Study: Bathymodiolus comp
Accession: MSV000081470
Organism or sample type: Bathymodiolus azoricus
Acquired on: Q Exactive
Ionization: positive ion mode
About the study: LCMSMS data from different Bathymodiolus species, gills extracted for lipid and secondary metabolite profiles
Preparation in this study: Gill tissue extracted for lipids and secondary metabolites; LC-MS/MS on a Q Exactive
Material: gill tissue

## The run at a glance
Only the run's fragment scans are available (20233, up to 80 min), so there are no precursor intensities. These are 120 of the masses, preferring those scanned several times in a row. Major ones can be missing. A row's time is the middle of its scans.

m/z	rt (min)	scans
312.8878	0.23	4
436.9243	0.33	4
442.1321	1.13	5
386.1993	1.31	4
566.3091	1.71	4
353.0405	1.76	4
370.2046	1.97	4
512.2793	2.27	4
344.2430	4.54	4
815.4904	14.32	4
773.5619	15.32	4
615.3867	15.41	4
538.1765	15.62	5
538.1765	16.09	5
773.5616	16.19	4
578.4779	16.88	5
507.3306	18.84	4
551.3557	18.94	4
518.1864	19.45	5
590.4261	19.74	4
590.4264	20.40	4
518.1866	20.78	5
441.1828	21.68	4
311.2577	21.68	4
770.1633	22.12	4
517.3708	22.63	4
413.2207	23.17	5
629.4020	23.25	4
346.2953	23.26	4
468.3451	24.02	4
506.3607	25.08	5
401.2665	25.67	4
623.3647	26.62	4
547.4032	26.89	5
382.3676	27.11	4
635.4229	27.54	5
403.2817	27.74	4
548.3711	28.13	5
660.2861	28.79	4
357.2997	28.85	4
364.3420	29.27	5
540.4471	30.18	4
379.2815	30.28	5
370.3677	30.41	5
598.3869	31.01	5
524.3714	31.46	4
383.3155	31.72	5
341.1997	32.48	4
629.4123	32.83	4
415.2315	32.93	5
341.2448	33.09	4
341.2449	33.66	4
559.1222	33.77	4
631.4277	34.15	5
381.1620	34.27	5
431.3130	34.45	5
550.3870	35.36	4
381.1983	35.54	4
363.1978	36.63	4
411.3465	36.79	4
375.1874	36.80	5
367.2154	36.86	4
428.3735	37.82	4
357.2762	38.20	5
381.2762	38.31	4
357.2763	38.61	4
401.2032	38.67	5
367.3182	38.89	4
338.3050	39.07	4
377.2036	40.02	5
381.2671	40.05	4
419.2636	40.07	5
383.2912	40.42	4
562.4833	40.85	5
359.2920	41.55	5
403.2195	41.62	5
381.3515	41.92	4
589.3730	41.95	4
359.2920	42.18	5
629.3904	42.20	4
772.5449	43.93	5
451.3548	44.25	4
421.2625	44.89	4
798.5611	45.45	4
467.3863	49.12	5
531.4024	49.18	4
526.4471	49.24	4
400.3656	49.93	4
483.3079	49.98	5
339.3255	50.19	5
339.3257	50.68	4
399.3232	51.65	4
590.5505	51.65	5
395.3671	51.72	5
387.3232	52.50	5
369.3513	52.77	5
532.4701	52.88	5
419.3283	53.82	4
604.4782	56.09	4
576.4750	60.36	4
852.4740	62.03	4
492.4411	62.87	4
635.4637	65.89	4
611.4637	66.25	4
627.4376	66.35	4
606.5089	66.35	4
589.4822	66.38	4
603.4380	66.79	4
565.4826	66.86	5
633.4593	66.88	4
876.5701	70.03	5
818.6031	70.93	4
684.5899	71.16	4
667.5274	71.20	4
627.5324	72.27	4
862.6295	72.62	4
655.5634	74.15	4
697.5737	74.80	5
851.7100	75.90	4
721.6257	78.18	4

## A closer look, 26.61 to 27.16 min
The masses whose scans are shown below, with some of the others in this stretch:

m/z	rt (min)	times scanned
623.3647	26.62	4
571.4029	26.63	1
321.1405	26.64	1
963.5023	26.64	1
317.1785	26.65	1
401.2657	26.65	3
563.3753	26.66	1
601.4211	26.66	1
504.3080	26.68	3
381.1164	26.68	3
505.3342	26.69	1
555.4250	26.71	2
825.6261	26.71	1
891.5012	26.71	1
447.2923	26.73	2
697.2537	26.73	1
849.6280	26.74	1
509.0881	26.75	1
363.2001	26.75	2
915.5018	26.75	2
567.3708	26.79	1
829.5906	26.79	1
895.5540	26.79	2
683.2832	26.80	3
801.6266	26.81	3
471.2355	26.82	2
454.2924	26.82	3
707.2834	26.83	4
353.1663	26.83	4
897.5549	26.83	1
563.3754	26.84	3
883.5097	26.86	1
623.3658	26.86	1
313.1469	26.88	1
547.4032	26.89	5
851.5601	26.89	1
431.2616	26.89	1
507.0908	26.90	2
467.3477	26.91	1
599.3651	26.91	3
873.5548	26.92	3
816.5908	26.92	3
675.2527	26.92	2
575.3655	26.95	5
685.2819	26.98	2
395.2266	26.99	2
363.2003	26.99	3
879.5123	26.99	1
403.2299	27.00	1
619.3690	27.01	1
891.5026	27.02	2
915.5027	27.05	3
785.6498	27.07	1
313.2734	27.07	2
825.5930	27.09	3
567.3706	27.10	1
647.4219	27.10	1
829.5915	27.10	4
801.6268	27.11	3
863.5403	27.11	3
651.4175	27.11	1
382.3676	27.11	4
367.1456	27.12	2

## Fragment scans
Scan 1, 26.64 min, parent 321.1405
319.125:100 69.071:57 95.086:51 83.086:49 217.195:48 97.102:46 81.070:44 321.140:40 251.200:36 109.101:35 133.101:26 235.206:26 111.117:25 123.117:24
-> Low-mass fragments fit 133.101 C10H13+, 123.117 C9H15+, 111.117 C8H15+, 109.101 C8H13+, 97.102 C7H13+, 95.086 C7H11+, 83.086 C6H11+, 81.070 C6H9+, 69.071 C5H9+. Ranked ion formulas (unconfirmed): C22H22Cl+, score 0.43.

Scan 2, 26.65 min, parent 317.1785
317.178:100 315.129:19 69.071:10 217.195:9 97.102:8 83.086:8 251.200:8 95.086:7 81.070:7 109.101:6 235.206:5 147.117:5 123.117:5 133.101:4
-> Low-mass fragments fit 147.117 C11H15+, 133.101 C10H13+, 123.117 C9H15+, 109.101 C8H13+, 97.102 C7H13+, 95.086 C7H11+, 83.086 C6H11+, 81.070 C6H9+, 69.071 C5H9+.

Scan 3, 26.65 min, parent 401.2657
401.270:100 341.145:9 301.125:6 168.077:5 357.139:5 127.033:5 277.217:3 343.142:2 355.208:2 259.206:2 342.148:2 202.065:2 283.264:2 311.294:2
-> Low-mass fragments fit 168.077 C7H10N3O2+.

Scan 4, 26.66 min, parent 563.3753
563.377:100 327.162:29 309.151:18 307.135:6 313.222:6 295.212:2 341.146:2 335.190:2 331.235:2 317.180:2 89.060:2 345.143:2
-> Tentative composition C27H56NaO10+. This ion alone may not settle the call.

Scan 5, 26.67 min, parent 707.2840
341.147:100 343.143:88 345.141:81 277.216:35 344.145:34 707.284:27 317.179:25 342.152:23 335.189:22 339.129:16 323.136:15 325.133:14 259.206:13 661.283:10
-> Ranked ion formulas (unconfirmed): C34H47N2O12S+, score 0.25.

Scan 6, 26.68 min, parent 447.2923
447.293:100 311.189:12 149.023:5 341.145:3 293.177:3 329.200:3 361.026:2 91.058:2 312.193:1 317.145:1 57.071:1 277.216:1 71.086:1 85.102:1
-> Ion formula C21H44NaO8+; adduct and structure open. This ion alone may not settle the call.

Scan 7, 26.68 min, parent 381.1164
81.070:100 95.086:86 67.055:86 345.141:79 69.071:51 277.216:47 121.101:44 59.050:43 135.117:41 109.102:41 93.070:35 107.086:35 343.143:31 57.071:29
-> Precursor loses HCl to 345.141. Low-mass fragments fit 135.117 C10H15+, 121.101 C9H13+, 109.102 C8H13+, 107.086 C8H11+, 95.086 C7H11+, 93.070 C7H9+, 81.070 C6H9+, 69.071 C5H9+, 67.055 C5H7+.

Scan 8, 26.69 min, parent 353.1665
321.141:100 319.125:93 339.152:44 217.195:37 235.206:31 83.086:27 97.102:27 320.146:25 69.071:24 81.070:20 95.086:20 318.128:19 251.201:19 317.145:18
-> Precursor loses CH4O to 321.141, 2 H2O to 317.145. Low-mass fragments fit 97.102 C7H13+, 95.086 C7H11+, 83.086 C6H11+, 81.070 C6H9+, 69.071 C5H9+. Ranked ion formulas (unconfirmed): C23H26ClO+, score 0.23.

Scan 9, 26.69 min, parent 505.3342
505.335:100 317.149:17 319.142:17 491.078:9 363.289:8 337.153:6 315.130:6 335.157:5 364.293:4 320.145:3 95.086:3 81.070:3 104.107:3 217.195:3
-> Tentative composition C24H50NaO9+. This ion alone may not settle the call.

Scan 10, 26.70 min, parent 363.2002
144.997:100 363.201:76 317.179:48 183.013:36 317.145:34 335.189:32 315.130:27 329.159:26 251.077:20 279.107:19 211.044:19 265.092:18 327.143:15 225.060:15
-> No confident match or formula.

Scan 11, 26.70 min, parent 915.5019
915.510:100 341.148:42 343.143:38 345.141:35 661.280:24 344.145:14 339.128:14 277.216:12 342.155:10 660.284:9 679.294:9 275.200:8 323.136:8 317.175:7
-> Unassigned.

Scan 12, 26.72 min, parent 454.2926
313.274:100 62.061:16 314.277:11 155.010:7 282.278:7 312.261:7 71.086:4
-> lysophosphatidylethanolamine; LPE 16:0; C21H44NO7P; [M+H]+.
Annotated peaks:
- 62.061 C2H8NO+
- 71.086 C5H11+
- 155.010 C3H8O5P+
- 313.274 C19H37O3+

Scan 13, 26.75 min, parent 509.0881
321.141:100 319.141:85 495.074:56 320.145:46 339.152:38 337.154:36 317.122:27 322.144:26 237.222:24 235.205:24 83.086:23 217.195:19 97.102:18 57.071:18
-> Low-mass fragments fit 97.102 C7H13+, 83.086 C6H11+, 57.071 C4H9+.

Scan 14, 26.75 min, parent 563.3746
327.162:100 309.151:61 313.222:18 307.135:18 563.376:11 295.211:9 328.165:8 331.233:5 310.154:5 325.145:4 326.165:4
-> Tentative composition C27H56NaO10+. This ion alone may not settle the call.

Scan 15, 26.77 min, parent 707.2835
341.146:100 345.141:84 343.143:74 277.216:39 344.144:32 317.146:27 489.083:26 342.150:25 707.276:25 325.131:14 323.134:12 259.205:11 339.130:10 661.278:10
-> Not annotated.

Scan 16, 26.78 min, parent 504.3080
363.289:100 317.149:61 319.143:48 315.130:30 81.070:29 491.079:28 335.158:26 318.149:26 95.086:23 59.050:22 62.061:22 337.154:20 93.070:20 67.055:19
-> Level 3: LPE 20:3 | C25H46NO7P | [M+H]+. The chain is known only by its carbons and double bonds.
Annotated peaks:
- 59.050 C3H7O+
- 62.061 C2H8NO+
- 67.055 C5H7+
- 81.070 C6H9+
- 93.070 C7H9+
- 95.086 C7H11+
- 363.289 C23H39O3+

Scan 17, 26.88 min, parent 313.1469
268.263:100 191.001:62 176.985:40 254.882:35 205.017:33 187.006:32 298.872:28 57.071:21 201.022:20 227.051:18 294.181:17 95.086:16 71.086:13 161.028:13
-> Low-mass fragments fit 95.086 C7H11+, 71.086 C5H11+.

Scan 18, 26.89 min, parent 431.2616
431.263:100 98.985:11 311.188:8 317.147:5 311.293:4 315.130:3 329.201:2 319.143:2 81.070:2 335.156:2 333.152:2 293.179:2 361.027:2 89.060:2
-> Ion formula C20H40NaO8+; adduct and structure open. This ion alone may not settle the call.

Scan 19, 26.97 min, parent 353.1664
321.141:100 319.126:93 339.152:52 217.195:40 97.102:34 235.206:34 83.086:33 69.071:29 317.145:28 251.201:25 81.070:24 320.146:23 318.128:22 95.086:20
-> Precursor loses CH4O to 321.141. Low-mass fragments fit 97.102 C7H13+, 95.086 C7H11+, 83.086 C6H11+, 81.070 C6H9+, 69.071 C5H9+.

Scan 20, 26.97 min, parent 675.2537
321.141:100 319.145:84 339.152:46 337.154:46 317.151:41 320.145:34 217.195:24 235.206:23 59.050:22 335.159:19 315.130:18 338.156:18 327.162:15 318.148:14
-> Unassigned.

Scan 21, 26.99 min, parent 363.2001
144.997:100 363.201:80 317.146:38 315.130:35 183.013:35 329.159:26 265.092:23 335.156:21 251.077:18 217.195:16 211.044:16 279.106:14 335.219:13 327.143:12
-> No confident match or formula.

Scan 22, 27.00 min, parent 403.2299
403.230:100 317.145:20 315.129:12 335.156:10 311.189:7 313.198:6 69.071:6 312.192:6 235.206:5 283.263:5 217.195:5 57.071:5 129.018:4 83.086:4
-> Low-mass fragments fit 83.086 C6H11+, 69.071 C5H9+.

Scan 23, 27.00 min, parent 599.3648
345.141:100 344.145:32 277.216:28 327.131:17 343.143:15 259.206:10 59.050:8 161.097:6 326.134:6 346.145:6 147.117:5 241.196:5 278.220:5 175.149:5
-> Low-mass fragments fit 147.117 C11H15+, 59.050 C3H7O+.

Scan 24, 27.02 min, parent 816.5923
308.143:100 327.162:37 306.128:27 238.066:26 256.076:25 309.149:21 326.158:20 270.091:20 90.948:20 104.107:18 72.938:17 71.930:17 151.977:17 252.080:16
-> Low-mass fragments fit 104.107 C5H14NO+. Possible markers: 104.107 (choline).

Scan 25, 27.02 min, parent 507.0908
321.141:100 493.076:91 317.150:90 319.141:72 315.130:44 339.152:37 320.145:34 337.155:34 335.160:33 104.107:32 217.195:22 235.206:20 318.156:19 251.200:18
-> Low-mass fragments fit 104.107 C5H14NO+. Possible markers: 104.107 (choline).

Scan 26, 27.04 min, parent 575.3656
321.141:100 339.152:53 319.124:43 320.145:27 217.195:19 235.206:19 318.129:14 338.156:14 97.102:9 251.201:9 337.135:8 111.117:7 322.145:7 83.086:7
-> Low-mass fragments fit 111.117 C8H15+, 97.102 C7H13+, 83.086 C6H11+.

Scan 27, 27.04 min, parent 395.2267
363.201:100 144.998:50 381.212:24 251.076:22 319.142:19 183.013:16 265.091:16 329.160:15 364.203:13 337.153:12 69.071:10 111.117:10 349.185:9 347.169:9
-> Precursor loses CH4O to 363.201. Low-mass fragments fit 111.117 C8H15+, 69.071 C5H9+.

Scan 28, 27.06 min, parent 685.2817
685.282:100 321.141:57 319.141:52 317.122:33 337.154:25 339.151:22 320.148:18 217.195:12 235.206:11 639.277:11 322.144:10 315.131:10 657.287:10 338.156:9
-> Precursor loses CH2O2 to 639.277.

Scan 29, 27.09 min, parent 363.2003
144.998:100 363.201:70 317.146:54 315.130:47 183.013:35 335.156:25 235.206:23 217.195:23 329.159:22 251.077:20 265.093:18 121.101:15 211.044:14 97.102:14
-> Low-mass fragments fit 121.101 C9H13+, 97.102 C7H13+.

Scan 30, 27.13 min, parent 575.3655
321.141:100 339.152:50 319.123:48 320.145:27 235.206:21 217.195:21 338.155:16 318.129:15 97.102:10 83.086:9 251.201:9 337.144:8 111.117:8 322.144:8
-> Low-mass fragments fit 111.117 C8H15+, 97.102 C7H13+, 83.086 C6H11+.

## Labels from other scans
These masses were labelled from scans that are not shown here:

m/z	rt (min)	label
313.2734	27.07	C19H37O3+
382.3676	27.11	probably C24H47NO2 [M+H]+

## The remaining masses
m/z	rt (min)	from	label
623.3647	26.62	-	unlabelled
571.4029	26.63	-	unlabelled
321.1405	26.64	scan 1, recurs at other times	unlabelled (perhaps background, or a peak's tail)
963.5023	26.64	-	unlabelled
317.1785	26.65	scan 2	unlabelled
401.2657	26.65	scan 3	unlabelled
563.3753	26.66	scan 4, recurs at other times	tentatively C27H56NaO10+ (perhaps background, or a peak's tail)
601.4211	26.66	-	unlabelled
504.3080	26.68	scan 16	LPE 20:3, C25H46NO7P [M+H]+
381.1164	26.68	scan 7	unlabelled
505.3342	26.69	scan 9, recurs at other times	tentatively C24H50NaO9+ (perhaps background, or a peak's tail)
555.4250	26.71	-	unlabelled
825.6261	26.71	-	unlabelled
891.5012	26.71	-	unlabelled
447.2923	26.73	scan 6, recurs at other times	probably C21H44NaO8+ (perhaps background, or a peak's tail)
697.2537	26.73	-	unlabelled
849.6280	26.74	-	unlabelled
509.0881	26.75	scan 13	unlabelled
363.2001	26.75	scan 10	unlabelled
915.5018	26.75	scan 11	unlabelled
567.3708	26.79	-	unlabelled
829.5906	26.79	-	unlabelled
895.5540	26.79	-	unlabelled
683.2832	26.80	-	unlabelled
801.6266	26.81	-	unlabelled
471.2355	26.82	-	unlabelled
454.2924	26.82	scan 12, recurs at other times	LPE 16:0, C21H44NO7P [M+H]+ (perhaps background, or a peak's tail)
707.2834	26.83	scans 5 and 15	unlabelled
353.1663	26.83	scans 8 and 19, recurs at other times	unlabelled (perhaps background, or a peak's tail)
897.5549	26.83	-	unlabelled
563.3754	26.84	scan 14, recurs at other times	tentatively C27H56NaO10+ (perhaps background, or a peak's tail)
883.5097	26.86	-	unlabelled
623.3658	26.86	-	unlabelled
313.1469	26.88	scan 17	unlabelled
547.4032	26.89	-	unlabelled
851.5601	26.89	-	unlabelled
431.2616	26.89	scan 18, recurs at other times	probably C20H40NaO8+ (perhaps background, or a peak's tail)
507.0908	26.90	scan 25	unlabelled
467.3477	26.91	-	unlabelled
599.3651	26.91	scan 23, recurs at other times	unlabelled (perhaps background, or a peak's tail)
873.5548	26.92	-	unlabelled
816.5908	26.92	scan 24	unlabelled
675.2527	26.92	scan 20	unlabelled
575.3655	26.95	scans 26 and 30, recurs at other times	unlabelled (perhaps background, or a peak's tail)
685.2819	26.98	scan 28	unlabelled
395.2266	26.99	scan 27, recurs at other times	unlabelled (perhaps background, or a peak's tail)
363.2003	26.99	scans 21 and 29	unlabelled
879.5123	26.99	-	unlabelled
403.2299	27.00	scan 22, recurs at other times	unlabelled (perhaps background, or a peak's tail)
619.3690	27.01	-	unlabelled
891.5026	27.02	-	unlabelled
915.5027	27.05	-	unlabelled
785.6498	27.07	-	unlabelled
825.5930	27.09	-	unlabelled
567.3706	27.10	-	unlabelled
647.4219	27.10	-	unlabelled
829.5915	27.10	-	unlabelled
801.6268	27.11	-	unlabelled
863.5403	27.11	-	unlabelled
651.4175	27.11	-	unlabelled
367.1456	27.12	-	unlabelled